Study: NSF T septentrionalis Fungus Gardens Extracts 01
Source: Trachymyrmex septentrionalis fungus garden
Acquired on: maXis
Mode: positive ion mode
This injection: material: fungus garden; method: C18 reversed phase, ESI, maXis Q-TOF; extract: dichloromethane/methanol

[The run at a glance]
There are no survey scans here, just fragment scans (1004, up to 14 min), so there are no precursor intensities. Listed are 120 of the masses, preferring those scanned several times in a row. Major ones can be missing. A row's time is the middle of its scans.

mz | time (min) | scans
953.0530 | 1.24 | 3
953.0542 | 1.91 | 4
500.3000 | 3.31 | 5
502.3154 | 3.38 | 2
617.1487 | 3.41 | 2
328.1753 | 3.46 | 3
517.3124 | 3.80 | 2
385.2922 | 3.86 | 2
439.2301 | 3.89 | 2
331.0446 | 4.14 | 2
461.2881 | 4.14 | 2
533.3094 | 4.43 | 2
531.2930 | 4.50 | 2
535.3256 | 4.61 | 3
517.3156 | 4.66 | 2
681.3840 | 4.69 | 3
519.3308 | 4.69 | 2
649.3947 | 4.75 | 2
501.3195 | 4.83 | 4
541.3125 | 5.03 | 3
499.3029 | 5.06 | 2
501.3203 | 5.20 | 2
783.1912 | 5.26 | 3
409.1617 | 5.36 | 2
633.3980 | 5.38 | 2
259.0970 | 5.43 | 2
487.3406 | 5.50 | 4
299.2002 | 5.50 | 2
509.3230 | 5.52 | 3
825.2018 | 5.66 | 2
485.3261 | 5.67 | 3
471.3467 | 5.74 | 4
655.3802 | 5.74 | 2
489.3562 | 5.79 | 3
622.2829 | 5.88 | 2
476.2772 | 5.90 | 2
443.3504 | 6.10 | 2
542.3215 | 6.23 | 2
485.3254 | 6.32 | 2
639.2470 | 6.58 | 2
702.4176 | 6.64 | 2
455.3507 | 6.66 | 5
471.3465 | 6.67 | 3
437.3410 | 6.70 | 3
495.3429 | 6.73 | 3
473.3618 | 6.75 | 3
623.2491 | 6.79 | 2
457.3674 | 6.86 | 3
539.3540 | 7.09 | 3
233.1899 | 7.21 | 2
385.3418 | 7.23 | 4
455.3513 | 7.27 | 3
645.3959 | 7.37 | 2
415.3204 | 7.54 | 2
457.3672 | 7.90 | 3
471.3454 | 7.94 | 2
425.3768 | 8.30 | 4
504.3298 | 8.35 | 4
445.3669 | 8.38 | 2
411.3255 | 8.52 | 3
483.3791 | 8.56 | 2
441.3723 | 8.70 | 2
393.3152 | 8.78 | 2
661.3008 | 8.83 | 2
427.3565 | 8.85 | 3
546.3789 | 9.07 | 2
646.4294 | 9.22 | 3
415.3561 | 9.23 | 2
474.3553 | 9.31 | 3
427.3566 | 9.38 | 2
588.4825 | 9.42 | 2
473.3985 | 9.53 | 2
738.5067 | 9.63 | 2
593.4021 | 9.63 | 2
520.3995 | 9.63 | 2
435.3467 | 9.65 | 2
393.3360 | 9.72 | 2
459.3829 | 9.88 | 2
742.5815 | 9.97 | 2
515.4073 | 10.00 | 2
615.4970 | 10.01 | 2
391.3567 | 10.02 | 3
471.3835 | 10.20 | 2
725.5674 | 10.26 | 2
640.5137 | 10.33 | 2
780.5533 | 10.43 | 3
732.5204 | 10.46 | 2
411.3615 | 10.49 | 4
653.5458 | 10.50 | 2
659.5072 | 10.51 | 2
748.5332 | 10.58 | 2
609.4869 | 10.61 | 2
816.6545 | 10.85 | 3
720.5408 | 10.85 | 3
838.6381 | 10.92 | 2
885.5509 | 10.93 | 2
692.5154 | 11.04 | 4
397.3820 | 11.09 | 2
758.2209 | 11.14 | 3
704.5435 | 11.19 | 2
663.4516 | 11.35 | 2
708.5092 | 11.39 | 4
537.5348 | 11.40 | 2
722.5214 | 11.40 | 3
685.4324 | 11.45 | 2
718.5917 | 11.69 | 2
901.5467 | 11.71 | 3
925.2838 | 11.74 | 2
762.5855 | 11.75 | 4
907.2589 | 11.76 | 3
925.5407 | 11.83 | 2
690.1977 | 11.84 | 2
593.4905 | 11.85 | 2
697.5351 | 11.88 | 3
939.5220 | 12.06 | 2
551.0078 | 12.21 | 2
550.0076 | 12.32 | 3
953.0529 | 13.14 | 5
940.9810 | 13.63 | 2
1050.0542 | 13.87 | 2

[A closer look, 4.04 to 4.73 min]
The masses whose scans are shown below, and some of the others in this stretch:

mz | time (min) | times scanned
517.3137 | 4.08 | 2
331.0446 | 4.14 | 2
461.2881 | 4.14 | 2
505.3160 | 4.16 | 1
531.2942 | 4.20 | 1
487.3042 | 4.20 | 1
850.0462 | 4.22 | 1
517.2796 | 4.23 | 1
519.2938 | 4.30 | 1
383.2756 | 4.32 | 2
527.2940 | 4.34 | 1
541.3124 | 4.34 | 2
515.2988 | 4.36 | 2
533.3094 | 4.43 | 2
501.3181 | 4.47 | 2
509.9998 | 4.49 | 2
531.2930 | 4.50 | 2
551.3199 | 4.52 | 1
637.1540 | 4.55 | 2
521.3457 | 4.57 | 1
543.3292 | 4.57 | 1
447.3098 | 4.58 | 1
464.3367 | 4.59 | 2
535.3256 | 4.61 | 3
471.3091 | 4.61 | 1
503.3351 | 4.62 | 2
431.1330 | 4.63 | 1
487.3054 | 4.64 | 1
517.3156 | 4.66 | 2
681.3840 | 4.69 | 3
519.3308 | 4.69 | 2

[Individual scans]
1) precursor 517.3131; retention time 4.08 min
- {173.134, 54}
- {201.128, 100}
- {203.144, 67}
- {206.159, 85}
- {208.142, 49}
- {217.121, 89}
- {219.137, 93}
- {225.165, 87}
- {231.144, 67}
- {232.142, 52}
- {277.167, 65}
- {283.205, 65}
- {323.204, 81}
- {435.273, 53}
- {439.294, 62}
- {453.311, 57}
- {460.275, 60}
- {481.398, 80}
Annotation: Best ion formula, uncertain: C30H45O7+. A better scan would help confirm this.

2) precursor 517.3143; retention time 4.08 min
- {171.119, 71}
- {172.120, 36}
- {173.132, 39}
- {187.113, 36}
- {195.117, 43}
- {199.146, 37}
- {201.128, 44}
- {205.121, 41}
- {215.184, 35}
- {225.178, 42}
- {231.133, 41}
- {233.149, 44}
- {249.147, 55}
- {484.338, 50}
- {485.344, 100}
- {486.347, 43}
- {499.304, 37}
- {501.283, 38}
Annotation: Best ion formula, uncertain: C30H45O7+. A better scan would help confirm this.

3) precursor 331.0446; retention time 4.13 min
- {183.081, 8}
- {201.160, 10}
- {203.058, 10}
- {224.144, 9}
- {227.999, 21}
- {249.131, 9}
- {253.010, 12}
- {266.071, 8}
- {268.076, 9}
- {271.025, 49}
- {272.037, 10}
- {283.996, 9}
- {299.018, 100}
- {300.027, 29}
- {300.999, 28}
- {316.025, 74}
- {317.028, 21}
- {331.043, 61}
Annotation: Best ion formula, uncertain: C16H11O8+.

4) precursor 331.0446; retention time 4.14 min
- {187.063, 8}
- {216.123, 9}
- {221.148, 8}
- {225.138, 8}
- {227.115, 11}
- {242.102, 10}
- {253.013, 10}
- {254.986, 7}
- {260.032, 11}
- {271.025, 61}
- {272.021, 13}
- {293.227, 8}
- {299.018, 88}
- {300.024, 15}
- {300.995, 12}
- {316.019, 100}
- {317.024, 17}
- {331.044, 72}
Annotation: Best ion formula, uncertain: C16H11O8+.
Peak formulas, by exact mass: 260.032: C13H8O6+•; 331.044: C16H11O8+ (precursor)

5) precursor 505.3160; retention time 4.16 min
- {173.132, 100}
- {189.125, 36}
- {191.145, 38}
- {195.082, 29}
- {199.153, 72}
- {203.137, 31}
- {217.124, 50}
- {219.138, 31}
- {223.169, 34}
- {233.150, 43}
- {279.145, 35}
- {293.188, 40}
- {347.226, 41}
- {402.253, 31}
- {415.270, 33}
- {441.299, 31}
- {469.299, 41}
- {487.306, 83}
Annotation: The ion is C29H45O7+. A better scan would help confirm this.

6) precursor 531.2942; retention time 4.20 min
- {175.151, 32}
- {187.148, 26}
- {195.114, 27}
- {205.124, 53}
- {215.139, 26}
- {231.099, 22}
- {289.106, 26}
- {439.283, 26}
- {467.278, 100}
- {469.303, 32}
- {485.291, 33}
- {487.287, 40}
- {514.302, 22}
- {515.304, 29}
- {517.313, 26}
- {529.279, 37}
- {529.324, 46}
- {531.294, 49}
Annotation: The ion is C30H43O8+.

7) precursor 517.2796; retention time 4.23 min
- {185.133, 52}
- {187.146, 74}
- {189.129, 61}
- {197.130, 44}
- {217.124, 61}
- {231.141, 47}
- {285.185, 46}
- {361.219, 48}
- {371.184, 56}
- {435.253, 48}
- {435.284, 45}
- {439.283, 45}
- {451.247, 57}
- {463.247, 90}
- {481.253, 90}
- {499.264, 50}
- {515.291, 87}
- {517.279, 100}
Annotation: Best ion formula, uncertain: C29H41O8+.

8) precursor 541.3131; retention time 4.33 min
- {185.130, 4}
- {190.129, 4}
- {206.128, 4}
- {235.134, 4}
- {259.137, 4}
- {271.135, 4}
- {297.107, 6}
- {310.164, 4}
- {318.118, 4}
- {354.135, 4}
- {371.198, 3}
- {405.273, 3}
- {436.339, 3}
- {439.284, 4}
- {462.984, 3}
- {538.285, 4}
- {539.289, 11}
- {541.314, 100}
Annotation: The ion is C30H46NaO7+. This ion alone may not settle the call.

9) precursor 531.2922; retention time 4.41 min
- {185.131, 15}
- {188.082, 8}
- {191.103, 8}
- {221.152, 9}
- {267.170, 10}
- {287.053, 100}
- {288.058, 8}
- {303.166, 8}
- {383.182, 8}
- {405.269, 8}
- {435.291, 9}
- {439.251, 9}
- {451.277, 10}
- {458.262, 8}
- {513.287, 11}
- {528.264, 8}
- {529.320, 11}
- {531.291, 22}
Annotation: Best ion formula, uncertain: C30H43O8+. A better scan would help confirm this.
Peak formulas, by exact mass: 221.152: C14H21O2+; 287.053: C15H11O6+; 531.291: C30H43O8+ (precursor)

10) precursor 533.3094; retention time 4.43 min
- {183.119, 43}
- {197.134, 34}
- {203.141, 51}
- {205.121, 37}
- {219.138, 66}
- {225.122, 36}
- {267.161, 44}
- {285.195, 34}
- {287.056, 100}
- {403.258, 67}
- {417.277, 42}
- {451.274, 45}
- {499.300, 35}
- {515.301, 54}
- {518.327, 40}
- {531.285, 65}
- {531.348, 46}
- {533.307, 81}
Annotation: Best ion formula, uncertain: C30H45O8+. A better scan would help confirm this. Much of the strong signal is not assigned to this ion.

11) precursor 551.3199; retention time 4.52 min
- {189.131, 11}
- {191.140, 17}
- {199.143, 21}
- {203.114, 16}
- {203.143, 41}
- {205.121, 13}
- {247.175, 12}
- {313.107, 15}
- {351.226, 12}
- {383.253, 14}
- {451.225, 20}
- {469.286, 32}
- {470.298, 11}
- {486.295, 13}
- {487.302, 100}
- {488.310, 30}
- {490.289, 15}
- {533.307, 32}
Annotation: Best ion formula, uncertain: C30H47O9+. A better scan would help confirm this.

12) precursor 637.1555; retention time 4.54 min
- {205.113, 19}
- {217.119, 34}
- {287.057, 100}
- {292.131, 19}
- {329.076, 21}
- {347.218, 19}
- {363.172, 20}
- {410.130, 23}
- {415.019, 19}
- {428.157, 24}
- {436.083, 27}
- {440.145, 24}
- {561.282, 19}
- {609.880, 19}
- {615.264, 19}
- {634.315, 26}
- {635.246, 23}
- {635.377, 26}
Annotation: Best ion formula, uncertain: C32H29O14+. A better scan would help confirm this. Much of the strong signal is not assigned to this ion.

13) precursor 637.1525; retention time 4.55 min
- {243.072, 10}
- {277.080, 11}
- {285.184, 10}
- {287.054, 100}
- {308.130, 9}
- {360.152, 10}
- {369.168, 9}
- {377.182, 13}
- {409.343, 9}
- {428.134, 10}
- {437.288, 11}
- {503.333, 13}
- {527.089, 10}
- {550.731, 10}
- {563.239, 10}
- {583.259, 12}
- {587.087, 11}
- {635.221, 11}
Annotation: Best ion formula, uncertain: C32H29O14+. A better scan would help confirm this.

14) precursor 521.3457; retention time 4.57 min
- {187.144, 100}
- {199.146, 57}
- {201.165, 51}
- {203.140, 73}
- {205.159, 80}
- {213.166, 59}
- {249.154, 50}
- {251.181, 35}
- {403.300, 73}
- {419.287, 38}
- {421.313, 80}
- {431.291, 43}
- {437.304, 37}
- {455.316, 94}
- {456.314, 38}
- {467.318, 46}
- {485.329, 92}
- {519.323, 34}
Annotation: Best ion formula, uncertain: C30H49O7+.

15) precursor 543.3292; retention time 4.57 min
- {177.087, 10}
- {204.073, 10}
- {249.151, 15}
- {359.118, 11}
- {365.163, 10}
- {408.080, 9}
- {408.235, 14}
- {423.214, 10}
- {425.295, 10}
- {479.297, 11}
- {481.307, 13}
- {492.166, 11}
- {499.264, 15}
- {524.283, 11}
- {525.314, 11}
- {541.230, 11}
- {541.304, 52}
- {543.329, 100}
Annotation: Best ion formula, uncertain: C30H48NaO7+. This ion alone may not settle the call.

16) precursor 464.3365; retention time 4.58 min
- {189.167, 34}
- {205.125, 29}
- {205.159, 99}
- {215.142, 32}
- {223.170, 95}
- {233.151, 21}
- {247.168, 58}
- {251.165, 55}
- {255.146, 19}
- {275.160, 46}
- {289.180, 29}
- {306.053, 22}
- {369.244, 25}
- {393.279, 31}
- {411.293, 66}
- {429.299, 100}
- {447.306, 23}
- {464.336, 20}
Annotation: The ion is C27H46NO5+.

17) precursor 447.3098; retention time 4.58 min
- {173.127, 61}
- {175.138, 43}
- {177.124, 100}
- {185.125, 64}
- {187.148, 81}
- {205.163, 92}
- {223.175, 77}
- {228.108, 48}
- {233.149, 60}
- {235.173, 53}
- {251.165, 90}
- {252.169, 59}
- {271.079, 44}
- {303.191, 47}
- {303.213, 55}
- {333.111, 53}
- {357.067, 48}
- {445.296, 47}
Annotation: Best ion formula, uncertain: C27H43O5+. Much of the strong signal is not assigned to this ion.

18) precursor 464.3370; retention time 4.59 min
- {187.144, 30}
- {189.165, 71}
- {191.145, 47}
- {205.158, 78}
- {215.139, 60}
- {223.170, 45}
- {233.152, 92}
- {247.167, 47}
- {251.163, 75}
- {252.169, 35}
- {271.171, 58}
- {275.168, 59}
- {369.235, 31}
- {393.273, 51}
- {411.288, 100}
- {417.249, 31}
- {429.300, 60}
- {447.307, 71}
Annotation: Best ion formula, uncertain: C27H46NO5+.

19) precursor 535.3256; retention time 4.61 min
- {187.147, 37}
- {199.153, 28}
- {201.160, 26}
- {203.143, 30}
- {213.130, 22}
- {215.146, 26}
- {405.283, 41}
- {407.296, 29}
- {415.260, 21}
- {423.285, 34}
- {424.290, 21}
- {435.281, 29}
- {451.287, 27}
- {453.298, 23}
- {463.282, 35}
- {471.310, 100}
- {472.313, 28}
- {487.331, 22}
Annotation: Best ion formula, uncertain: C30H47O8+. A better scan would help confirm this.

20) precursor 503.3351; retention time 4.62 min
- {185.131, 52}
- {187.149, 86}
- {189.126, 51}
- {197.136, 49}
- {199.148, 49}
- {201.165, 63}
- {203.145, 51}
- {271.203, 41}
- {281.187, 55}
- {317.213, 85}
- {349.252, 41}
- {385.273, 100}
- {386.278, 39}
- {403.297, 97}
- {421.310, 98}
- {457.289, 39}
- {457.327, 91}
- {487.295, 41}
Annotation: Best ion formula, uncertain: C30H47O6+. A better scan would help confirm this.

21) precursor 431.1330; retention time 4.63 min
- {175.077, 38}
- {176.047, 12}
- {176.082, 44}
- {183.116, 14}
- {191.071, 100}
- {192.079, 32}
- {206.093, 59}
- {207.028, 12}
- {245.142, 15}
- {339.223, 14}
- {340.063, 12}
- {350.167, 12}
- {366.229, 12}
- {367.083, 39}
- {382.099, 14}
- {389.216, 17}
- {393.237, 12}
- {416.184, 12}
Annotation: The ion is C22H23O9+.

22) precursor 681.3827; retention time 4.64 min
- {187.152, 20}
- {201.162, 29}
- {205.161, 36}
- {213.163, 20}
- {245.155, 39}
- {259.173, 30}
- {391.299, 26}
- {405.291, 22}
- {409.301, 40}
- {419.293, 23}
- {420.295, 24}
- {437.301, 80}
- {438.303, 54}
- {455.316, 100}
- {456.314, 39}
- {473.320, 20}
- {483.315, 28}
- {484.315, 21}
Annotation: Best ion formula, uncertain: C36H57O12+. A better scan would help confirm this.

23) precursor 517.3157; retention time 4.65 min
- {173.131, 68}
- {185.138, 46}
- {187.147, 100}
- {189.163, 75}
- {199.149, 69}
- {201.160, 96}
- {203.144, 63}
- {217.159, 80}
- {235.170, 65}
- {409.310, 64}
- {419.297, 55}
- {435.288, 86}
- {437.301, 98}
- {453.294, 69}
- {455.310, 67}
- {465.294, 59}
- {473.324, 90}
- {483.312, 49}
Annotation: The ion is C30H45O7+.

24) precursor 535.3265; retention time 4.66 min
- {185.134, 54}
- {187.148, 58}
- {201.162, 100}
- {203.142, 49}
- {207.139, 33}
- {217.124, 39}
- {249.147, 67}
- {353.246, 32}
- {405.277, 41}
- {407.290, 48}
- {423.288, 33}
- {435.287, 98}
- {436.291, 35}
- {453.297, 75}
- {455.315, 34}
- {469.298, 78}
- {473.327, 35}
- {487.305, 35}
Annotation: Best ion formula, uncertain: C30H47O8+. This ion alone may not settle the call.

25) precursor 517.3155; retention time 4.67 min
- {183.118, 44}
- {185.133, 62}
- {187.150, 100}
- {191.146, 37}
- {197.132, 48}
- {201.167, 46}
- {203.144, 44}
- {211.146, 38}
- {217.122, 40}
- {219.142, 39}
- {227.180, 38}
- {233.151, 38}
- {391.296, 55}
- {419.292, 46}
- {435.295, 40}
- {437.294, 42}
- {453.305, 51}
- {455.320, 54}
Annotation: The ion is C30H45O7+. A better scan would help confirm this.

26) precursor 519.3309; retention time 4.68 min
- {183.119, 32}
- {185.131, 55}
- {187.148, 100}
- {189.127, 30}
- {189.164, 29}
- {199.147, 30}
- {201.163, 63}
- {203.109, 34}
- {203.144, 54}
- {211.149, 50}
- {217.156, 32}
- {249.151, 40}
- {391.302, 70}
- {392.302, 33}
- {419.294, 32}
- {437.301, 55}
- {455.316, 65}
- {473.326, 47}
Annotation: Best ion formula, uncertain: C30H47O7+. A better scan would help confirm this.

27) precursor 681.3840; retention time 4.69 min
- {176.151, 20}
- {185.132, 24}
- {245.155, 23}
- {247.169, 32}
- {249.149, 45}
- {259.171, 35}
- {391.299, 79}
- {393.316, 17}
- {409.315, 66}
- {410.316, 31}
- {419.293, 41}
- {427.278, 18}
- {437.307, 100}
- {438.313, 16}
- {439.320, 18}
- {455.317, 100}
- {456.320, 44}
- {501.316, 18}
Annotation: Ion C36H57O12+, likely [M+H]+ of C36H56O12; structure open.

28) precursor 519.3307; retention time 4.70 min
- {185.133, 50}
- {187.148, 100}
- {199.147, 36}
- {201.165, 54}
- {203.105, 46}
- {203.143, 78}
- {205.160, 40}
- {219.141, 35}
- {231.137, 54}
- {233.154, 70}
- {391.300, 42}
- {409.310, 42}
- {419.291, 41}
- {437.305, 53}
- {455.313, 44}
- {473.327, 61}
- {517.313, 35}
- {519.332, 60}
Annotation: Ion C30H47O7+, likely [M+H]+ of C30H46O7; structure open.
Peak formulas, by exact mass: 185.133: C14H17+; 187.148: C14H19+; 199.147: C15H19+; 203.143: C14H19O+; 231.137: C15H19O2+; 233.154: C15H21O2+; 391.300: C28H39O+; 409.310: C28H41O2+; 437.305: C29H41O3+; 455.313: C29H43O4+ (CH2O2 + H2O lost); 473.327: C29H45O5+ (CH2O2 lost); 519.332: C30H47O7+ (precursor)
Candidates for C30H46O7 [M+H]+, with the chance of each: Presenegenin, CC1(C)CCC2(C(=O)O)CCC3(CO)C(=CCC4C5(C)CC(O)C(O)C(C)(C(=O)O)C5CCC43C)C2C1 6%; Corosin, CC1CCC2(C(=O)O)CCC3(C)C(=CCC4C5(C)CC(O)C(O)C(C)(C(=O)O)C5CCC43C)C2C1(C)O 4%; CC1(C)CCC2(C(=O)O)CCC3(C)C(=CCC4C5(C)CC(O)C(O)C(C)(C(=O)O)C5CCC43C)C2C1O 4%; none of these 86%

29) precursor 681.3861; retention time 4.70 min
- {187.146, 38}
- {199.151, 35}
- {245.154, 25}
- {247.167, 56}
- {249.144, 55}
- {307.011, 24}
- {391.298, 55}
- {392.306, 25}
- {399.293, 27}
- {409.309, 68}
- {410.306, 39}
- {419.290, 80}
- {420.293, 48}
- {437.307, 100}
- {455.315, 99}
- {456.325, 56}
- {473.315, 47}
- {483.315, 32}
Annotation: Best ion formula, uncertain: C36H57O12+.

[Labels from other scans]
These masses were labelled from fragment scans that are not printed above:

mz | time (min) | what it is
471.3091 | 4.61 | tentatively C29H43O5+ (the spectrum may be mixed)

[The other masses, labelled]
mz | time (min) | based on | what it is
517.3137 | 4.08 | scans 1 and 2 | tentatively C30H45O7+
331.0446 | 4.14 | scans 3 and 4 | tentatively C16H11O8+
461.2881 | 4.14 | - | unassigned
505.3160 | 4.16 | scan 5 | probably C29H45O7+
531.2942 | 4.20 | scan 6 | probably C30H43O8+
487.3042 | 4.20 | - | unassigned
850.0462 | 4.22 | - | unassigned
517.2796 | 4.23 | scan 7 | tentatively C29H41O8+
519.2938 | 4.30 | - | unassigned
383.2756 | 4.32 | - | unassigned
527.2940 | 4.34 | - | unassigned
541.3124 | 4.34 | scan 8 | probably C30H46NaO7+
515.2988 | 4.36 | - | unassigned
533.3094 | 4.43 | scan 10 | tentatively C30H45O8+ (the spectrum may be mixed)
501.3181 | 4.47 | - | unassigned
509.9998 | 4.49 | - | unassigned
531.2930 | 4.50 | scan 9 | tentatively C30H43O8+
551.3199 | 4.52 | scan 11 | tentatively C30H47O9+
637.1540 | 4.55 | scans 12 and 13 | tentatively C32H29O14+ (the spectrum may be mixed)
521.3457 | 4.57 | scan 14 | tentatively C30H49O7+
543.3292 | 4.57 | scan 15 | tentatively C30H48NaO7+
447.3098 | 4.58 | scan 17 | tentatively C27H43O5+ (the spectrum may be mixed)
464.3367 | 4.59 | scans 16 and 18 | probably C27H46NO5+
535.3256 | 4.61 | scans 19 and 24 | tentatively C30H47O8+
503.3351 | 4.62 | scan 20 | tentatively C30H47O6+
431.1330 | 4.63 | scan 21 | probably C22H23O9+
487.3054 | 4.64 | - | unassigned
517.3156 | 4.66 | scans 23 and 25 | probably C30H45O7+
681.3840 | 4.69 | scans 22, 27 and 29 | probably C36H56O12 [M+H]+
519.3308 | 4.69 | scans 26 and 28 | probably C30H46O7 [M+H]+